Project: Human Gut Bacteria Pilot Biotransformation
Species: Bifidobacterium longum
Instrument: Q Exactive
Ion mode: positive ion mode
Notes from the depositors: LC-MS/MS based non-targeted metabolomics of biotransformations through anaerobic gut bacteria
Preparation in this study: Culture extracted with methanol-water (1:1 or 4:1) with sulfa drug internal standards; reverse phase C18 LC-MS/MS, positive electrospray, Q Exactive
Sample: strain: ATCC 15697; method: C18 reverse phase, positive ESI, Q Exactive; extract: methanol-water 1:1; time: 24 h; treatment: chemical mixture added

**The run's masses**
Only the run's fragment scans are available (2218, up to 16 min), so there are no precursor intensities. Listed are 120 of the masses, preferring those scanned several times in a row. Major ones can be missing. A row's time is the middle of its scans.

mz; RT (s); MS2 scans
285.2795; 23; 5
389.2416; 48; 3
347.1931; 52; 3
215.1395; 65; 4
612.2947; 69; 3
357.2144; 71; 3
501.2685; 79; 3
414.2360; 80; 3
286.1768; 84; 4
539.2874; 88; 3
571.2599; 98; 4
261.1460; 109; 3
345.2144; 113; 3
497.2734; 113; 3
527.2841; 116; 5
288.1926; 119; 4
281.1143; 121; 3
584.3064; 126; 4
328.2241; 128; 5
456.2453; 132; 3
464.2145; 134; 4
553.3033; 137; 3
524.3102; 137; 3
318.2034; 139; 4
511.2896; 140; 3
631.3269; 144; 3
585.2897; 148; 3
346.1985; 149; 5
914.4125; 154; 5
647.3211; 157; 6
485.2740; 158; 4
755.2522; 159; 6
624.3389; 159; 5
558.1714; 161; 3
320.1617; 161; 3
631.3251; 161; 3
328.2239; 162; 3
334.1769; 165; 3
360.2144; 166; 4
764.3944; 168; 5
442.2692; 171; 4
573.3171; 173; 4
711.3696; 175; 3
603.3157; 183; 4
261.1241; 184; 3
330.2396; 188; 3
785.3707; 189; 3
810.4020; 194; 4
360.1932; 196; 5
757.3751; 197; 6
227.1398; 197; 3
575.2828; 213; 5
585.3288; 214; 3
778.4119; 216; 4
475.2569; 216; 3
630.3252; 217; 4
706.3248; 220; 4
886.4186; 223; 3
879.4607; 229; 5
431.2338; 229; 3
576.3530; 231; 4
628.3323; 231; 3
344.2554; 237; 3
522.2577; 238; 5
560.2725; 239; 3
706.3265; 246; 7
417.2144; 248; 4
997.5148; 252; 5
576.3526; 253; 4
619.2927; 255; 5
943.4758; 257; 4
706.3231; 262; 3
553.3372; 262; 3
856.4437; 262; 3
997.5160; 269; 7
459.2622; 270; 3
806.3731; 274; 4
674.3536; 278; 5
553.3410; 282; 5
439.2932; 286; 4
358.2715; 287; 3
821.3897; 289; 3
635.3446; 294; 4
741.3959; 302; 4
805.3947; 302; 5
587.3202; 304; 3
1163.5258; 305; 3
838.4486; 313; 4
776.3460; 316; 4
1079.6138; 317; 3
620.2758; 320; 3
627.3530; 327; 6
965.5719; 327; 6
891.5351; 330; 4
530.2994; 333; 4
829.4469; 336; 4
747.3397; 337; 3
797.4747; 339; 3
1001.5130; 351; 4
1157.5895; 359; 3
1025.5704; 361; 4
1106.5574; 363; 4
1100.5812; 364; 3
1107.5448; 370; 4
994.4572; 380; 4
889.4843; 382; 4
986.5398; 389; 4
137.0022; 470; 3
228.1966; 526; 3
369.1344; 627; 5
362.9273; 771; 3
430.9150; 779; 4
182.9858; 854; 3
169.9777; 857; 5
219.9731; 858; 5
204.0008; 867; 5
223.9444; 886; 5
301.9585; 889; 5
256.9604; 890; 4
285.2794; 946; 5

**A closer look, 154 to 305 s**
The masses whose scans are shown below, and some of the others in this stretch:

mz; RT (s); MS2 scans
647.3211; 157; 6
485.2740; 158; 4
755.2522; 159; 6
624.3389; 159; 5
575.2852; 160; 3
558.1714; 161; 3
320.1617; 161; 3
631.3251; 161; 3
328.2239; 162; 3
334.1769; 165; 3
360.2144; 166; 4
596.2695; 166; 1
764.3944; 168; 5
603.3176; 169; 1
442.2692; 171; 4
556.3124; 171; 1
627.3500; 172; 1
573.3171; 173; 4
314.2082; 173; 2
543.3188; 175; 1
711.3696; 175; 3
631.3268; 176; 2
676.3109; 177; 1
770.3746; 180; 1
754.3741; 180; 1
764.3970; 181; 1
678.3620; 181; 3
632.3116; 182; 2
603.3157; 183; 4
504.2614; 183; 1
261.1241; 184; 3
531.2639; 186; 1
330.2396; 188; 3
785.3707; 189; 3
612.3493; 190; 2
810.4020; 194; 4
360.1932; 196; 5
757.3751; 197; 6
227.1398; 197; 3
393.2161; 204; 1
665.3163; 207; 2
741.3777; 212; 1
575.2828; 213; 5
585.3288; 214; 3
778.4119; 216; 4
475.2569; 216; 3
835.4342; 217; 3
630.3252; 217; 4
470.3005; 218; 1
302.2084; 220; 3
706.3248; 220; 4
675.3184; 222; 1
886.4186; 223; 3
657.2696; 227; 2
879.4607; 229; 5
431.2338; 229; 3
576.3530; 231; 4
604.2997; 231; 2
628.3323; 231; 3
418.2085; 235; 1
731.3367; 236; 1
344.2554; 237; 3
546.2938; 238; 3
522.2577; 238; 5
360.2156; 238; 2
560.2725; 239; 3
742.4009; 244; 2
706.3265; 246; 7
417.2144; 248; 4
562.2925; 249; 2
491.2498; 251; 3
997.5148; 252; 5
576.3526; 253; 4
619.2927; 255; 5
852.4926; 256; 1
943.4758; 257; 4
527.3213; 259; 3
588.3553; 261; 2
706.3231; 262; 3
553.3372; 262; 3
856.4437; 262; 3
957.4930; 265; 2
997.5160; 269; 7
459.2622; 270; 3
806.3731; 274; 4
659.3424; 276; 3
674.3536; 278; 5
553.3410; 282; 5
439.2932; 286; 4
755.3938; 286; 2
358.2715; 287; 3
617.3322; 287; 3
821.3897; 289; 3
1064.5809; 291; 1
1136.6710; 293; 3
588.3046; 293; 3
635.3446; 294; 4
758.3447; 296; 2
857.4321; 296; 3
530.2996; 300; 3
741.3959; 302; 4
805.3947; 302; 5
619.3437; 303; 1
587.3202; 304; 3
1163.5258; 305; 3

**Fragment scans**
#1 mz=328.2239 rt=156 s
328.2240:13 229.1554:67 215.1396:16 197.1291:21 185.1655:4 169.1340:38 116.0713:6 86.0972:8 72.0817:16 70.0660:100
[M+H]+ of C16H29N3O4; a weak lead is Diprotin B, CC(C)CC(NC(=O)C1CCCN1C(=O)C(N)C(C)C)C(=O)O or something close to it. Class: Carboxylic acids and derivatives.
Chance of each structure for C16H29N3O4 [M+H]+:
- Diprotin B, CC(C)CC(NC(=O)C1CCCN1C(=O)C(N)C(C)C)C(=O)O: 30%
- CCC(C)C(NC(=O)C1CCCN1C(=O)C(N)C(C)C)C(=O)O: 11%
- none of these: 59%
Assigned peaks:
- 328.2240 C16H30N3O4+ (precursor)
- 229.1554 C11H21N2O3+ (loss of C5H9NO)
- 215.1396 C10H19N2O3+
- 197.1291 C10H17N2O2+
- 169.1340 C9H17N2O+
- 116.0713 C5H10NO2+
- 86.0972 C5H12N+
- 72.0817 C4H10N+
- 70.0660 C4H8N+

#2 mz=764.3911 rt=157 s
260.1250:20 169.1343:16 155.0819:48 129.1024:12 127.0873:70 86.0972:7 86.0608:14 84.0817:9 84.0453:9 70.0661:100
Small ions: 169.1343 C9H17N2O+, 155.0819 C7H11N2O2+, 129.1024 C6H13N2O+, 127.0873 C6H11N2O+, 86.0972 C5H12N+, 86.0608 C4H8NO+, 84.0817 C5H10N+, 84.0453 C4H6NO+. No confident formula. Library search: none.

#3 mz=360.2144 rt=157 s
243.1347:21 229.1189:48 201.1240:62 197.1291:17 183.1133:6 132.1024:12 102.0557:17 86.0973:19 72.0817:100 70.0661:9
Likely formula C16H29N3O6 ([M+H]+, ion C16H30N3O6+).
Chance of each structure for C16H29N3O6 [M+H]+:
- Val-Glu-Ile, CCC(C)C(NC(=O)C(CCC(=O)O)NC(=O)C(N)C(C)C)C(=O)O: 7%
- Glu-Val-Ile, CCC(C)C(NC(=O)C(NC(=O)C(N)CCC(=O)O)C(C)C)C(=O)O: 3%
- none of these: 90%
Assigned peaks:
- 243.1347 C11H19N2O4+
- 229.1189 C10H17N2O4+
- 201.1240 C9H17N2O3+
- 197.1291 C10H17N2O2+
- 183.1133 C9H15N2O2+
- 132.1024 C6H14NO2+
- 102.0557 C4H8NO2+
- 86.0973 C5H12N+
- 72.0817 C4H10N+
- 70.0661 C4H8N+

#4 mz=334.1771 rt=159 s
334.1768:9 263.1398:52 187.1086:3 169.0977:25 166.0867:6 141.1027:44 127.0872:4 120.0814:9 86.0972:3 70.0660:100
[M+H]+ of C17H23N3O4; probably Ala-Pro-Phe, CC(N)C(=O)N1CCCC1C(=O)NC(Cc1ccccc1)C(=O)O or a near isomer. Class: Polypeptides.
Assigned peaks:
- 334.1768 C17H24N3O4+ (precursor)
- 263.1398 C14H19N2O3+ (loss of C3H5NO)
- 169.0977 C8H13N2O2+
- 166.0867 C9H12NO2+
- 141.1027 C7H13N2O+
- 127.0872 C6H11N2O+
- 120.0814 C8H10N+
- 70.0660 C4H8N+

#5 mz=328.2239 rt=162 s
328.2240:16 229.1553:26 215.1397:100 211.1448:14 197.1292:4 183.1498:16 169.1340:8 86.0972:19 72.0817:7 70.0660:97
Likely formula C16H29N3O4 ([M+H]+, ion C16H30N3O4+).
Chance of each structure for C16H29N3O4 [M+H]+:
- Ile-Pro-Val, CCC(C)C(N)C(=O)N1CCCC1C(=O)NC(C(=O)O)C(C)C: 28%
- Leu-Pro-Val, CC(C)CC(N)C(=O)N1CCCC1C(=O)NC(C(=O)O)C(C)C: 10%
- CCC(C)C(NC(=O)C1CCCN1C(=O)C(N)C(C)C)C(=O)O: 3%
- none of these: 59%
Assigned peaks:
- 328.2240 C16H30N3O4+ (precursor)
- 229.1553 C11H21N2O3+ (loss of C5H9NO)
- 215.1397 C10H19N2O3+
- 211.1448 C11H19N2O2+
- 197.1292 C10H17N2O2+
- 183.1498 C10H19N2O+
- 169.1340 C9H17N2O+
- 86.0972 C5H12N+
- 72.0817 C4H10N+
- 70.0660 C4H8N+

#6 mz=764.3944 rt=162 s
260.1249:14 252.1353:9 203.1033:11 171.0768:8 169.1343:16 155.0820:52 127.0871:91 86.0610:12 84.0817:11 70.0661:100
Tentative composition C34H54N9O11+.
Assigned peaks:
- 260.1249 C10H18N3O5+
- 252.1353 C12H18N3O3+
- 203.1033 C8H15N2O4+
- 171.0768 C7H11N2O3+
- 169.1343 C9H17N2O+
- 155.0820 C7H11N2O2+
- 127.0871 C6H11N2O+
- 86.0610 C4H8NO+
- 84.0817 C5H10N+
- 70.0661 C4H8N+

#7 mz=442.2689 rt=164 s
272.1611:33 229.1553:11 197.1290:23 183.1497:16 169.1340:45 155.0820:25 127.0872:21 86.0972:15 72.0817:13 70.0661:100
[M+H]+ of C20H35N5O6; a weak lead is CCC(C)C(N)C(=O)N1CCCC1C(=O)NCC(=O)NC(C(=O)NCC(=O)O)C(C)C or something close to it. Class: Polypeptides.
Assigned peaks:
- 272.1611 C12H22N3O4+
- 229.1553 C11H21N2O3+
- 197.1290 C10H17N2O2+
- 183.1497 C10H19N2O+
- 169.1340 C9H17N2O+
- 155.0820 C7H11N2O2+
- 127.0872 C6H11N2O+
- 86.0972 C5H12N+
- 72.0817 C4H10N+
- 70.0661 C4H8N+

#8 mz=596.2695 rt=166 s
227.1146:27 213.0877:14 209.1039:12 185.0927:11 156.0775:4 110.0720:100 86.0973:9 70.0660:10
Small ions: 110.0720 C5H8N3+, 86.0973 C5H12N+, 70.0660 C4H8N+. Often a marker: 110.0720 (histidine immonium); isomers are possible. No confident formula. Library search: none.

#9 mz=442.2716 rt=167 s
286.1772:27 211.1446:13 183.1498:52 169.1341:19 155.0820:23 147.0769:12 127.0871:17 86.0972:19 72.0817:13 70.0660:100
Formula candidates: C25H36N3O4+, score 0.73. Top candidate: [M+H]+ of C25H35N3O4. If C25H36N3O4+: fragments: 286.1772 C13H24N3O4+, 211.1446 C11H19N2O2+, 183.1498 C10H19N2O+, 169.1341 C9H17N2O+, 155.0820 C7H11N2O2+, 147.0769 C5H11N2O3+, 127.0871 C6H11N2O+, 86.0972 C5H12N+, 72.0817 C4H10N+, 70.0660 C4H8N+. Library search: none.

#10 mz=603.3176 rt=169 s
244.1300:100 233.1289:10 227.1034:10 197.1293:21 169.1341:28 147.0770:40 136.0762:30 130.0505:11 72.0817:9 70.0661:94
[M+H]+ of C29H42N6O8; probably CC(C)C(N)C(=O)N1CCCC1C(=O)NC(Cc1ccc(O)cc1)C(=O)N1CCCC1C(=O)NC(CCC(N)=O)C(=O)O or a near isomer. Class: Polypeptides.
Assigned peaks:
- 244.1300 C10H18N3O4+
- 233.1289 C13H17N2O2+
- 227.1034 C10H15N2O4+
- 197.1293 C10H17N2O2+
- 169.1341 C9H17N2O+
- 147.0770 C5H11N2O3+
- 136.0762 C8H10NO+
- 130.0505 C5H8NO3+
- 72.0817 C4H10N+
- 70.0661 C4H8N+

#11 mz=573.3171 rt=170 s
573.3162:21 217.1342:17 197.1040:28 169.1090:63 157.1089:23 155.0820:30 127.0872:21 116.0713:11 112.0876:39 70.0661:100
[M+H]+ of C27H40N8O6; a weak lead is NC(N)=NCCCC(N)C(=O)NCC(=O)N1CCCC1C(=O)NC(Cc1ccccc1)C(=O)N1CCCC1C(=O)O or something close to it. Class: Polypeptides.
Chance of each structure for C27H40N8O6 [M+H]+:
- NC(N)=NCCCC(N)C(=O)NCC(=O)N1CCCC1C(=O)NC(Cc1ccccc1)C(=O)N1CCCC1C(=O)O: 14%
- none of these: 86%
Assigned peaks:
- 573.3162 C27H41N8O6+ (precursor)
- 217.1342 C13H17N2O+
- 197.1040 C8H13N4O2+
- 169.1090 C7H13N4O+
- 157.1089 C6H13N4O+
- 155.0820 C7H11N2O2+
- 127.0872 C6H11N2O+
- 116.0713 C5H10NO2+
- 112.0876 C5H10N3+
- 70.0661 C4H8N+

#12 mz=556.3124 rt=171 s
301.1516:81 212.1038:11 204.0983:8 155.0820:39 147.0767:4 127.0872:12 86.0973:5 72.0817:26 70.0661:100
Tentative composition C24H42N7O8+. Another ion of the same compound would help confirm this.
Assigned peaks:
- 301.1516 C12H21N4O5+
- 212.1038 C9H14N3O3+
- 204.0983 C7H14N3O4+
- 155.0820 C7H11N2O2+
- 147.0767 C5H11N2O3+
- 127.0872 C6H11N2O+
- 86.0973 C5H12N+
- 72.0817 C4H10N+
- 70.0661 C4H8N+

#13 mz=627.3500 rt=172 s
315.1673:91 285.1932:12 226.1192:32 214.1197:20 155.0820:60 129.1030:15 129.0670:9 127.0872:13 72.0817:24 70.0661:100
Small ions: 155.0820 C7H11N2O2+, 129.1030 C6H13N2O+, 129.0670 C5H9N2O2+, 127.0872 C6H11N2O+. No confident formula. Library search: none.

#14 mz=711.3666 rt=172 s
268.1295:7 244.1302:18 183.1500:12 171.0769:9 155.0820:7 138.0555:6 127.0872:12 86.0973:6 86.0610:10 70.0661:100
Likely formula C31H50N8O11 ([M+H]+, ion C31H51N8O11+). Class: Polypeptides.
Assigned peaks:
- 268.1295 C12H18N3O4+
- 244.1302 C10H18N3O4+
- 183.1500 C10H19N2O+
- 171.0769 C7H11N2O3+
- 155.0820 C7H11N2O2+
- 138.0555 C7H8NO2+
- 127.0872 C6H11N2O+
- 86.0973 C5H12N+
- 86.0610 C4H8NO+
- 70.0661 C4H8N+

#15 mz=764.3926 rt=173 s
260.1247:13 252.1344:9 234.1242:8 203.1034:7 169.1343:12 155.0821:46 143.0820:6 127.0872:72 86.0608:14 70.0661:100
Tentative composition C34H54N9O11+.
Assigned peaks:
- 260.1247 C10H18N3O5+
- 252.1344 C12H18N3O3+
- 234.1242 C12H16N3O2+
- 203.1034 C8H15N2O4+
- 169.1343 C9H17N2O+
- 155.0821 C7H11N2O2+
- 143.0820 C6H11N2O2+
- 127.0872 C6H11N2O+
- 86.0608 C4H8NO+
- 70.0661 C4H8N+

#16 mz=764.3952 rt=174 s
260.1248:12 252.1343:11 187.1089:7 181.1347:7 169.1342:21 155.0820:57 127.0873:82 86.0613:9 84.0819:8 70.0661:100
Tentative composition C34H54N9O11+.
Assigned peaks:
- 260.1248 C10H18N3O5+
- 252.1343 C10H16N6O2+•
- 187.1089 C8H15N2O3+
- 181.1347 C10H17N2O+
- 169.1342 C9H17N2O+
- 155.0820 C7H11N2O2+
- 127.0873 C6H11N2O+
- 86.0613 C4H8NO+
- 84.0819 C5H10N+
- 70.0661 C4H8N+

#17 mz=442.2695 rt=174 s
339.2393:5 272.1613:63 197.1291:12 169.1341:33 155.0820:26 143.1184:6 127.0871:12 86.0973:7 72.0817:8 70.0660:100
[M+H]+ of C20H35N5O6; a weak lead is CCC(C)C(N)C(=O)N1CCCC1C(=O)NCC(=O)NC(C(=O)NCC(=O)O)C(C)C or something close to it.
Assigned peaks:
- 339.2393 C17H31N4O3+
- 272.1613 C12H22N3O4+
- 197.1291 C10H17N2O2+
- 169.1341 C9H17N2O+
- 155.0820 C7H11N2O2+
- 143.1184 C7H15N2O+
- 127.0871 C6H11N2O+
- 86.0973 C5H12N+
- 72.0817 C4H10N+
- 70.0660 C4H8N+

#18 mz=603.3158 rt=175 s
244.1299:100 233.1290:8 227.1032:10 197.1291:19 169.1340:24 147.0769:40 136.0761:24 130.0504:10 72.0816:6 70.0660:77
[M+H]+ of C29H42N6O8; probably CC(C)C(N)C(=O)N1CCCC1C(=O)NC(Cc1ccc(O)cc1)C(=O)N1CCCC1C(=O)NC(CCC(N)=O)C(=O)O or a near isomer. Class: Polypeptides.
Assigned peaks:
- 244.1299 C10H18N3O4+
- 233.1290 C13H17N2O2+
- 227.1032 C10H15N2O4+
- 197.1291 C10H17N2O2+
- 169.1340 C9H17N2O+
- 147.0769 C5H11N2O3+
- 136.0761 C8H10NO+
- 130.0504 C5H8NO3+
- 72.0816 C4H10N+
- 70.0660 C4H8N+

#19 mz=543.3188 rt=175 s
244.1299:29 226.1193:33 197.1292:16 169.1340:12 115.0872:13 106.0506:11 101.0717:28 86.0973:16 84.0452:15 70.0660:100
Small ions: 169.1340 C9H17N2O+, 115.0872 C5H11N2O+, 106.0506 C3H8NO3+, 101.0717 C4H9N2O+, 86.0973 C5H12N+, 84.0452 C4H6NO+, 70.0660 C4H8N+. Often a marker: 86.0973 (leucine or isoleucine immonium), 84.0452 (glutamate or glutamine fragment), 70.0660 (proline immonium); isomers are possible. No confident formula. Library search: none.

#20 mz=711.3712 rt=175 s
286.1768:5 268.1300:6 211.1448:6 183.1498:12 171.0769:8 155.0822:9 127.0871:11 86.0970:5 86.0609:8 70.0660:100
Likely formula C31H50N8O11 ([M+H]+, ion C31H51N8O11+). Class: Polypeptides.
Assigned peaks:
- 286.1768 C13H24N3O4+
- 268.1300 C12H18N3O4+
- 211.1448 C11H19N2O2+
- 183.1498 C10H19N2O+
- 171.0769 C7H11N2O3+
- 155.0822 C7H11N2O2+
- 127.0871 C6H11N2O+
- 86.0970 C5H12N+
- 86.0609 C4H8NO+
- 70.0660 C4H8N+

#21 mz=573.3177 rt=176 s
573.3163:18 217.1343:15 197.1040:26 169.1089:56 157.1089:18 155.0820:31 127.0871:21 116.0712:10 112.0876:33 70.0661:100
[M+H]+ of C27H40N8O6; a weak lead is NC(N)=NCCCC(N)C(=O)NCC(=O)N1CCCC1C(=O)NC(Cc1ccccc1)C(=O)N1CCCC1C(=O)O or something close to it. Class: Polypeptides.
Chance of each structure for C27H40N8O6 [M+H]+:
- NC(N)=NCCCC(N)C(=O)NCC(=O)N1CCCC1C(=O)NC(Cc1ccccc1)C(=O)N1CCCC1C(=O)O: 14%
- none of these: 86%
Assigned peaks:
- 573.3163 C27H41N8O6+ (precursor)
- 217.1343 C13H17N2O+
- 197.1040 C8H13N4O2+
- 169.1089 C7H13N4O+
- 157.1089 C6H13N4O+
- 155.0820 C7H11N2O2+
- 127.0871 C6H11N2O+
- 116.0712 C5H10NO2+
- 112.0876 C5H10N3+
- 70.0661 C4H8N+

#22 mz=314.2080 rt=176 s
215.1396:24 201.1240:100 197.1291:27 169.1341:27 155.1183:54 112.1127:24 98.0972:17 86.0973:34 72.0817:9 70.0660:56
Tentative composition C15H28N3O4+.
Assigned peaks:
- 215.1396 C10H19N2O3+ (loss of C5H9NO)
- 201.1240 C9H17N2O3+
- 197.1291 C10H17N2O2+
- 169.1341 C9H17N2O+
- 155.1183 C8H15N2O+
- 112.1127 C7H14N+
- 98.0972 C6H12N+
- 86.0973 C5H12N+
- 72.0817 C4H10N+
- 70.0660 C4H8N+

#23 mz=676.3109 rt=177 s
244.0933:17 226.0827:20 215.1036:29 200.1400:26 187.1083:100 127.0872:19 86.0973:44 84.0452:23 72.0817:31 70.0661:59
Small ions: 127.0872 C6H11N2O+, 86.0973 C5H12N+, 84.0452 C4H6NO+, 72.0817 C4H10N+. Often a marker: 86.0973 (leucine or isoleucine immonium), 84.0452 (glutamate or glutamine fragment); isomers are possible. No confident formula. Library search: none.

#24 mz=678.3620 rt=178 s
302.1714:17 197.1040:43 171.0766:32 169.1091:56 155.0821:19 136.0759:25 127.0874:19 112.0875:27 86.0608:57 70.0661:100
Tentative composition C30H48N9O9+.
Chance of each structure for C30H47N9O9 [M+H]+:
- CC(C)CC(NC(=O)CNC(=O)C1CC(O)CN1C(=O)C(Cc1ccc(O)cc1)NC(=O)CNC(=O)C(N)CCCNC(=N)N)C(=O)O (in silico): 11%
- none of these: 89%
Assigned peaks:
- 302.1714 C13H24N3O5+
- 197.1040 C8H13N4O2+
- 171.0766 C7H11N2O3+
- 169.1091 C7H13N4O+
- 155.0821 C7H11N2O2+
- 136.0759 C8H10NO+
- 127.0874 C6H11N2O+
- 112.0875 C5H10N3+
- 86.0608 C4H8NO+
- 70.0661 C4H8N+

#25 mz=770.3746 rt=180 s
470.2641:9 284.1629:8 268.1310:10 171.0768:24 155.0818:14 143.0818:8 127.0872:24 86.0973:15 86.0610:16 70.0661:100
Small ions: 171.0768 C7H11N2O3+, 155.0818 C7H11N2O2+, 143.0818 C6H11N2O2+, 127.0872 C6H11N2O+, 86.0973 C5H12N+, 86.0610 C4H8NO+. Often a marker: 86.0973 (leucine or isoleucine immonium); isomers are possible. No confident formula. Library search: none.

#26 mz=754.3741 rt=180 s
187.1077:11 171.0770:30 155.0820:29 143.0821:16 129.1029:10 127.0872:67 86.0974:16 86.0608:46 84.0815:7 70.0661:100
Small ions: 171.0770 C7H11N2O3+, 155.0820 C7H11N2O2+, 143.0821 C6H11N2O2+, 129.1029 C6H13N2O+, 127.0872 C6H11N2O+, 86.0974 C5H12N+, 86.0608 C4H8NO+, 84.0815 C5H10N+. Often a marker: 86.0974 (leucine or isoleucine immonium); isomers are possible. No confident formula. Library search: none.

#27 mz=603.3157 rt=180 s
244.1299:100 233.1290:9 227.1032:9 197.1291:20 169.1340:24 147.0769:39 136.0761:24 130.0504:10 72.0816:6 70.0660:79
[M+H]+ of C29H42N6O8; probably CC(C)C(N)C(=O)N1CCCC1C(=O)NC(Cc1ccc(O)cc1)C(=O)N1CCCC1C(=O)NC(CCC(N)=O)C(=O)O or a near isomer. Class: Polypeptides.
Assigned peaks:
- 244.1299 C10H18N3O4+
- 233.1290 C13H17N2O2+
- 227.1032 C10H15N2O4+
- 197.1291 C10H17N2O2+
- 169.1340 C9H17N2O+
- 147.0769 C5H11N2O3+
- 136.0761 C8H10NO+
- 130.0504 C5H8NO3+
- 72.0816 C4H10N+
- 70.0660 C4H8N+

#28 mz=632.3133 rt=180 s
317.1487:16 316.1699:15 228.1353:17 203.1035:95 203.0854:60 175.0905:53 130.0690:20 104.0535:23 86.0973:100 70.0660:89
Small ions: 86.0973 C5H12N+, 70.0660 C4H8N+. Often a marker: 86.0973 (leucine or isoleucine immonium), 70.0660 (proline immonium); isomers are possible. No confident formula. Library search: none.

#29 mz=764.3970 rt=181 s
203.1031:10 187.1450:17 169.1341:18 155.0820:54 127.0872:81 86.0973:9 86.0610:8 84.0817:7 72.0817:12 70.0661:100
Small ions: 169.1341 C9H17N2O+, 155.0820 C7H11N2O2+, 127.0872 C6H11N2O+, 86.0973 C5H12N+, 86.0610 C4H8NO+, 84.0817 C5H10N+. No confident formula. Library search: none.

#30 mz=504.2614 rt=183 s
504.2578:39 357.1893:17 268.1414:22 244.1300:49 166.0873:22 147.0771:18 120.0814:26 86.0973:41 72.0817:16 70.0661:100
Small ions: 166.0873 C9H12NO2+, 147.0771 C5H11N2O3+, 120.0814 C8H10N+, 86.0973 C5H12N+. Often a marker: 120.0814 (phenylalanine immonium), 86.0973 (leucine or isoleucine immonium); isomers are possible. No confident formula. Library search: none.

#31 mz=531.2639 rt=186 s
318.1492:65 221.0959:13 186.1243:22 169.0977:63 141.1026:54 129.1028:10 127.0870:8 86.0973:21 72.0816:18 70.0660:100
Tentative composition C22H39N6O7S+.
Chance of each structure for C22H38N6O7S [M+H]+:
- CSCCC(NC(=O)C(C)NC(=O)C1CCCN1C(=O)C(NC(=O)C(N)CC(N)=O)C(C)C)C(=O)O (in silico): 17%
- none of these: 83%
Assigned peaks:
- 221.0959 C8H17N2O3S+
- 186.1243 C8H16N3O2+
- 169.0977 C8H13N2O2+
- 141.1026 C7H13N2O+
- 129.1028 C6H13N2O+
- 127.0870 C6H11N2O+
- 86.0973 C5H12N+
- 72.0816 C4H10N+
- 70.0660 C4H8N+

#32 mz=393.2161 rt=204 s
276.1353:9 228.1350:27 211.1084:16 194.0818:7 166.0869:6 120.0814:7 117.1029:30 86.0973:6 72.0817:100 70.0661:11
[M+H]+ of C19H28N4O5; probably Val-Gln-Phe, CC(C)C(N)C(=O)NC(CCC(N)=O)C(=O)NC(Cc1ccccc1)C(=O)O or a near isomer. Class: Polypeptides.
Assigned peaks:
- 276.1353 C14H18N3O3+
- 228.1350 C10H18N3O3+
- 211.1084 C10H15N2O3+
- 194.0818 C10H12NO3+
- 166.0869 C9H12NO2+
- 120.0814 C8H10N+
- 117.1029 C5H13N2O+
- 86.0973 C5H12N+
- 72.0817 C4H10N+
- 70.0661 C4H8N+

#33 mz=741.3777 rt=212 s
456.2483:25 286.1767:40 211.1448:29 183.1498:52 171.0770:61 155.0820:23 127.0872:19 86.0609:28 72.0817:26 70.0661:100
Small ions: 171.0770 C7H11N2O3+, 155.0820 C7H11N2O2+, 127.0872 C6H11N2O+, 86.0609 C4H8NO+. No confident formula. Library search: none.

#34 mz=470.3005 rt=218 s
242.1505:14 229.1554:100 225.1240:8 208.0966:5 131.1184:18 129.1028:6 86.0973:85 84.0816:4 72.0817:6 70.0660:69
[M+H]+ of C22H39N5O6; a weak lead is CCC(C)C(NC(=O)C1CCCN1C(=O)C(CCC(N)=O)NC(=O)C(N)CC(C)C)C(=O)O or something close to it.
Assigned peaks:
- 242.1505 C11H20N3O3+
- 229.1554 C11H21N2O3+
- 225.1240 C11H17N2O3+
- 131.1184 C6H15N2O+
- 129.1028 C6H13N2O+
- 86.0973 C5H12N+
- 84.0816 C5H10N+
- 72.0817 C4H10N+
- 70.0660 C4H8N+

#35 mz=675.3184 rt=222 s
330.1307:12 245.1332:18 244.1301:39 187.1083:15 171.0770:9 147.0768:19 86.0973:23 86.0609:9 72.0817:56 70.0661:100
Small ions: 171.0770 C7H11N2O3+, 147.0768 C5H11N2O3+, 86.0973 C5H12N+, 86.0609 C4H8NO+. Often a marker: 86.0973 (leucine or isoleucine immonium); isomers are possible. No confident formula. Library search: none.

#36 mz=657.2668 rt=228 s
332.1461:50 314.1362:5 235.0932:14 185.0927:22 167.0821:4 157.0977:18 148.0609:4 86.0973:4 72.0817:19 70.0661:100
Small ions: 157.0977 C7H13N2O2+, 72.0817 C4H10N+. No confident formula. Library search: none.

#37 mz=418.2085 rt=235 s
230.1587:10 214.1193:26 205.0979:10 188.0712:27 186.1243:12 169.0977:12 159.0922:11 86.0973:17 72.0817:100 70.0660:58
[M+H]+ of C20H27N5O5; a weak lead is CC(C)C(N)C(=O)NC(CC(N)=O)C(=O)NC(Cc1c[nH]c2ccccc12)C(=O)O or something close to it. Class: Polypeptides.
Assigned peaks:
- 214.1193 C9H16N3O3+
- 205.0979 C11H13N2O2+
- 188.0712 C11H10NO2+
- 186.1243 C8H16N3O2+
- 169.0977 C8H13N2O2+
- 159.0922 C10H11N2+
- 86.0973 C5H12N+
- 72.0817 C4H10N+
- 70.0660 C4H8N+

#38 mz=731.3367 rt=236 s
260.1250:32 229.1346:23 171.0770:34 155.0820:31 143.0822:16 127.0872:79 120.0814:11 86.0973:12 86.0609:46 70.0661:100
Small ions: 171.0770 C7H11N2O3+, 155.0820 C7H11N2O2+, 143.0822 C6H11N2O2+, 127.0872 C6H11N2O+, 120.0814 C8H10N+, 86.0973 C5H12N+, 86.0609 C4H8NO+. No confident formula. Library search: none.

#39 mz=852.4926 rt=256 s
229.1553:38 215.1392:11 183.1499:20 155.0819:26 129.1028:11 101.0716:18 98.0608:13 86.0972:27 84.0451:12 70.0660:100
Small ions: 155.0819 C7H11N2O2+, 129.1028 C6H13N2O+, 101.0716 C4H9N2O+, 98.0608 C5H8NO+, 86.0972 C5H12N+, 84.0451 C4H6NO+, 70.0660 C4H8N+. Often a marker: 86.0972 (leucine or isoleucine immonium), 70.0660 (proline immonium); isomers are possible. No confident formula. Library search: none.

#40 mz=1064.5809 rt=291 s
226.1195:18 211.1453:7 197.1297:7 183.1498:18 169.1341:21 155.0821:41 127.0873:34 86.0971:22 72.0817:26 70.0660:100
Small ions: 169.1341 C9H17N2O+, 155.0821 C7H11N2O2+, 127.0873 C6H11N2O+, 86.0971 C5H12N+, 72.0817 C4H10N+. Often a marker: 86.0971 (leucine or isoleucine immonium); isomers are possible. No confident formula. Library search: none.

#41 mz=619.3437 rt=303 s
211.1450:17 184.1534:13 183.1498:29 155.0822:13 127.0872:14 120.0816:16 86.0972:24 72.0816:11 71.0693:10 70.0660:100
Small ions: 155.0822 C7H11N2O2+, 127.0872 C6H11N2O+, 120.0816 C8H10N+, 86.0972 C5H12N+, 72.0816 C4H10N+. Often a marker: 120.0816 (phenylalanine immonium), 86.0972 (leucine or isoleucine immonium); isomers are possible. No confident formula. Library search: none.

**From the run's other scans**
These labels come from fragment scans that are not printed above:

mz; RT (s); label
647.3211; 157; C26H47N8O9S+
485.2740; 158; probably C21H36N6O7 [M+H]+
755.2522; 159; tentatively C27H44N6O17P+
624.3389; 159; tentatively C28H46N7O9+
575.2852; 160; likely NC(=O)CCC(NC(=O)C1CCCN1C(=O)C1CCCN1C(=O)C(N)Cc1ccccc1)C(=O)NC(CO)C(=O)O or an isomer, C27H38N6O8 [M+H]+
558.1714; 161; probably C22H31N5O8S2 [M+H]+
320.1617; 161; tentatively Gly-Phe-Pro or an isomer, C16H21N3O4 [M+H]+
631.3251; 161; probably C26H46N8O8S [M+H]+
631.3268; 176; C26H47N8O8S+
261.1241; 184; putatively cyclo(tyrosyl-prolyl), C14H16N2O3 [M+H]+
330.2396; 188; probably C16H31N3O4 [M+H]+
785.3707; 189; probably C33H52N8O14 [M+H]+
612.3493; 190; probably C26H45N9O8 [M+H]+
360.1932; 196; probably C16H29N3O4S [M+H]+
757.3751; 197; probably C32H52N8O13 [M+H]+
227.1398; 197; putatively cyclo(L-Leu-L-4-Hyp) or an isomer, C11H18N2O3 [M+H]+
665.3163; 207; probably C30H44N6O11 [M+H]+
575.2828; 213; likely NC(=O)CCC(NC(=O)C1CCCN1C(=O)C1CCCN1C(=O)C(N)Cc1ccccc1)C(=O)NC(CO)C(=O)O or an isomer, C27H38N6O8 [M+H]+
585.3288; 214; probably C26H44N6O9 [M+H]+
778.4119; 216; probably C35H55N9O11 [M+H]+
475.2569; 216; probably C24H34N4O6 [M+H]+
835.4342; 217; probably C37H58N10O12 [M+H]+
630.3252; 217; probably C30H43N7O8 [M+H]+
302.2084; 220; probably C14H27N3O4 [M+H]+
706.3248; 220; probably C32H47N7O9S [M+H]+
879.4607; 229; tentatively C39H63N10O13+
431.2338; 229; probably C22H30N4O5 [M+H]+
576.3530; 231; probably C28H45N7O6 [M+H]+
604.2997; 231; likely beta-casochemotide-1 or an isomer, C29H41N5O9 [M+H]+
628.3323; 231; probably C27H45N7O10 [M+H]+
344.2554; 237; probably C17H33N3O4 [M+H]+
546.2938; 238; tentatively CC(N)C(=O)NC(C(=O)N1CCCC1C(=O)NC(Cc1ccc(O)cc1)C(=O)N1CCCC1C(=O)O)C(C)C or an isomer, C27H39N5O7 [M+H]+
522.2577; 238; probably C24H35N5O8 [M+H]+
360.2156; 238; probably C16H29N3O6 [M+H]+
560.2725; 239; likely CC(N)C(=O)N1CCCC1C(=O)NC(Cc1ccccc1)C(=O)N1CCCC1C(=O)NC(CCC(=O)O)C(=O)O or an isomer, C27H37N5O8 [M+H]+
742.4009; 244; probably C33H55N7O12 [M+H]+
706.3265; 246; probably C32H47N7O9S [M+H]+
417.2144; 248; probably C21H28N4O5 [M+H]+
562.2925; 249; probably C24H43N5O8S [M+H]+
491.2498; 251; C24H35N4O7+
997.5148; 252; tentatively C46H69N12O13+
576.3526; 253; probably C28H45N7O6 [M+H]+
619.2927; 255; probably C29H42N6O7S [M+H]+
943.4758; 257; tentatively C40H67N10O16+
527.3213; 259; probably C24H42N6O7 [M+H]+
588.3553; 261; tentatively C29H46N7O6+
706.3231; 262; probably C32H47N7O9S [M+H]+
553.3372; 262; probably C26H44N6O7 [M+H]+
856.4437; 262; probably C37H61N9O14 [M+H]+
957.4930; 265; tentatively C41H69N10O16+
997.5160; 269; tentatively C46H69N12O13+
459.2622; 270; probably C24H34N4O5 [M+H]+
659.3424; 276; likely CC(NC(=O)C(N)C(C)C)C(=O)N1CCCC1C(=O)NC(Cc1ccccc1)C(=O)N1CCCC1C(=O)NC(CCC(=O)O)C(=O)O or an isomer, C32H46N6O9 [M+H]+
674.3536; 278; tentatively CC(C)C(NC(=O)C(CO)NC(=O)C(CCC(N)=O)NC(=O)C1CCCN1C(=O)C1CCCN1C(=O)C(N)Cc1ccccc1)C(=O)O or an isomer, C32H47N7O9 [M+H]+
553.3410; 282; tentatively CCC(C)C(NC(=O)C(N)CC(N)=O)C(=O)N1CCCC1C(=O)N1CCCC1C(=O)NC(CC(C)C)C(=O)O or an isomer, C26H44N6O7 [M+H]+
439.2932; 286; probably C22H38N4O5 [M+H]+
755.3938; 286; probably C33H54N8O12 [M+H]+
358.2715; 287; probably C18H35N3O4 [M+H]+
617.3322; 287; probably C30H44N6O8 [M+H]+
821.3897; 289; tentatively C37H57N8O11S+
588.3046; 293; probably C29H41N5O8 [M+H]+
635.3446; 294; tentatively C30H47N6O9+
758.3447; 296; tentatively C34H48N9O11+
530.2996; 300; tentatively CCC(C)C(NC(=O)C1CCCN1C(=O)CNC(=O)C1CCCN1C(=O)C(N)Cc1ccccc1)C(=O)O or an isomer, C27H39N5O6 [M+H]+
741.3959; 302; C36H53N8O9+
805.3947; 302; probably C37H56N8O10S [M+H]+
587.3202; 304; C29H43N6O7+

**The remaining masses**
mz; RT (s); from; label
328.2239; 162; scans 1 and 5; tentatively Diprotin B or an isomer, C16H29N3O4 [M+H]+
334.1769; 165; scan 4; likely Ala-Pro-Phe or an isomer, C17H23N3O4 [M+H]+
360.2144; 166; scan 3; probably C16H29N3O6 [M+H]+
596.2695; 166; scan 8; unlabelled
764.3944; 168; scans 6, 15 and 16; tentatively C34H54N9O11+
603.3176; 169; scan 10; likely CC(C)C(N)C(=O)N1CCCC1C(=O)NC(Cc1ccc(O)cc1)C(=O)N1CCCC1C(=O)NC(CCC(N)=O)C(=O)O or an isomer, C29H42N6O8 [M+H]+
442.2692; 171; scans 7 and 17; tentatively CCC(C)C(N)C(=O)N1CCCC1C(=O)NCC(=O)NC(C(=O)NCC(=O)O)C(C)C or an isomer, C20H35N5O6 [M+H]+
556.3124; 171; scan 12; tentatively C24H42N7O8+
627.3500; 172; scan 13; unlabelled
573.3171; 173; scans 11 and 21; tentatively NC(N)=NCCCC(N)C(=O)NCC(=O)N1CCCC1C(=O)NC(Cc1ccccc1)C(=O)N1CCCC1C(=O)O or an isomer, C27H40N8O6 [M+H]+
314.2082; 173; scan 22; tentatively C15H28N3O4+
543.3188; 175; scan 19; unlabelled
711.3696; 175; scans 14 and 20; probably C31H50N8O11 [M+H]+
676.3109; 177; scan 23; unlabelled
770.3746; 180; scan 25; unlabelled
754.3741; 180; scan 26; unlabelled
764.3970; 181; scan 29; unlabelled
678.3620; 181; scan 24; tentatively C30H48N9O9+
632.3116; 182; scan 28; unlabelled
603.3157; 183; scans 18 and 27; likely CC(C)C(N)C(=O)N1CCCC1C(=O)NC(Cc1ccc(O)cc1)C(=O)N1CCCC1C(=O)NC(CCC(N)=O)C(=O)O or an isomer, C29H42N6O8 [M+H]+
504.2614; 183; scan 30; unlabelled
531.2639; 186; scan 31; tentatively C22H39N6O7S+
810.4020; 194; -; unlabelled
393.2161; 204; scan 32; likely Val-Gln-Phe or an isomer, C19H28N4O5 [M+H]+
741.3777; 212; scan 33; unlabelled
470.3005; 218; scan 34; tentatively CCC(C)C(NC(=O)C1CCCN1C(=O)C(CCC(N)=O)NC(=O)C(N)CC(C)C)C(=O)O or an isomer, C22H39N5O6 [M+H]+
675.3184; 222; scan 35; unlabelled
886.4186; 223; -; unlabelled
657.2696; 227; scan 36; unlabelled
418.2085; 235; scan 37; tentatively CC(C)C(N)C(=O)NC(CC(N)=O)C(=O)NC(Cc1c[nH]c2ccccc12)C(=O)O or an isomer, C20H27N5O5 [M+H]+
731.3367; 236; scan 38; unlabelled
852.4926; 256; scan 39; unlabelled
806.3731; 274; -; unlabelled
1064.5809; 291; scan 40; unlabelled
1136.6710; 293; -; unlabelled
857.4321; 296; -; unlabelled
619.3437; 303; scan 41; unlabelled
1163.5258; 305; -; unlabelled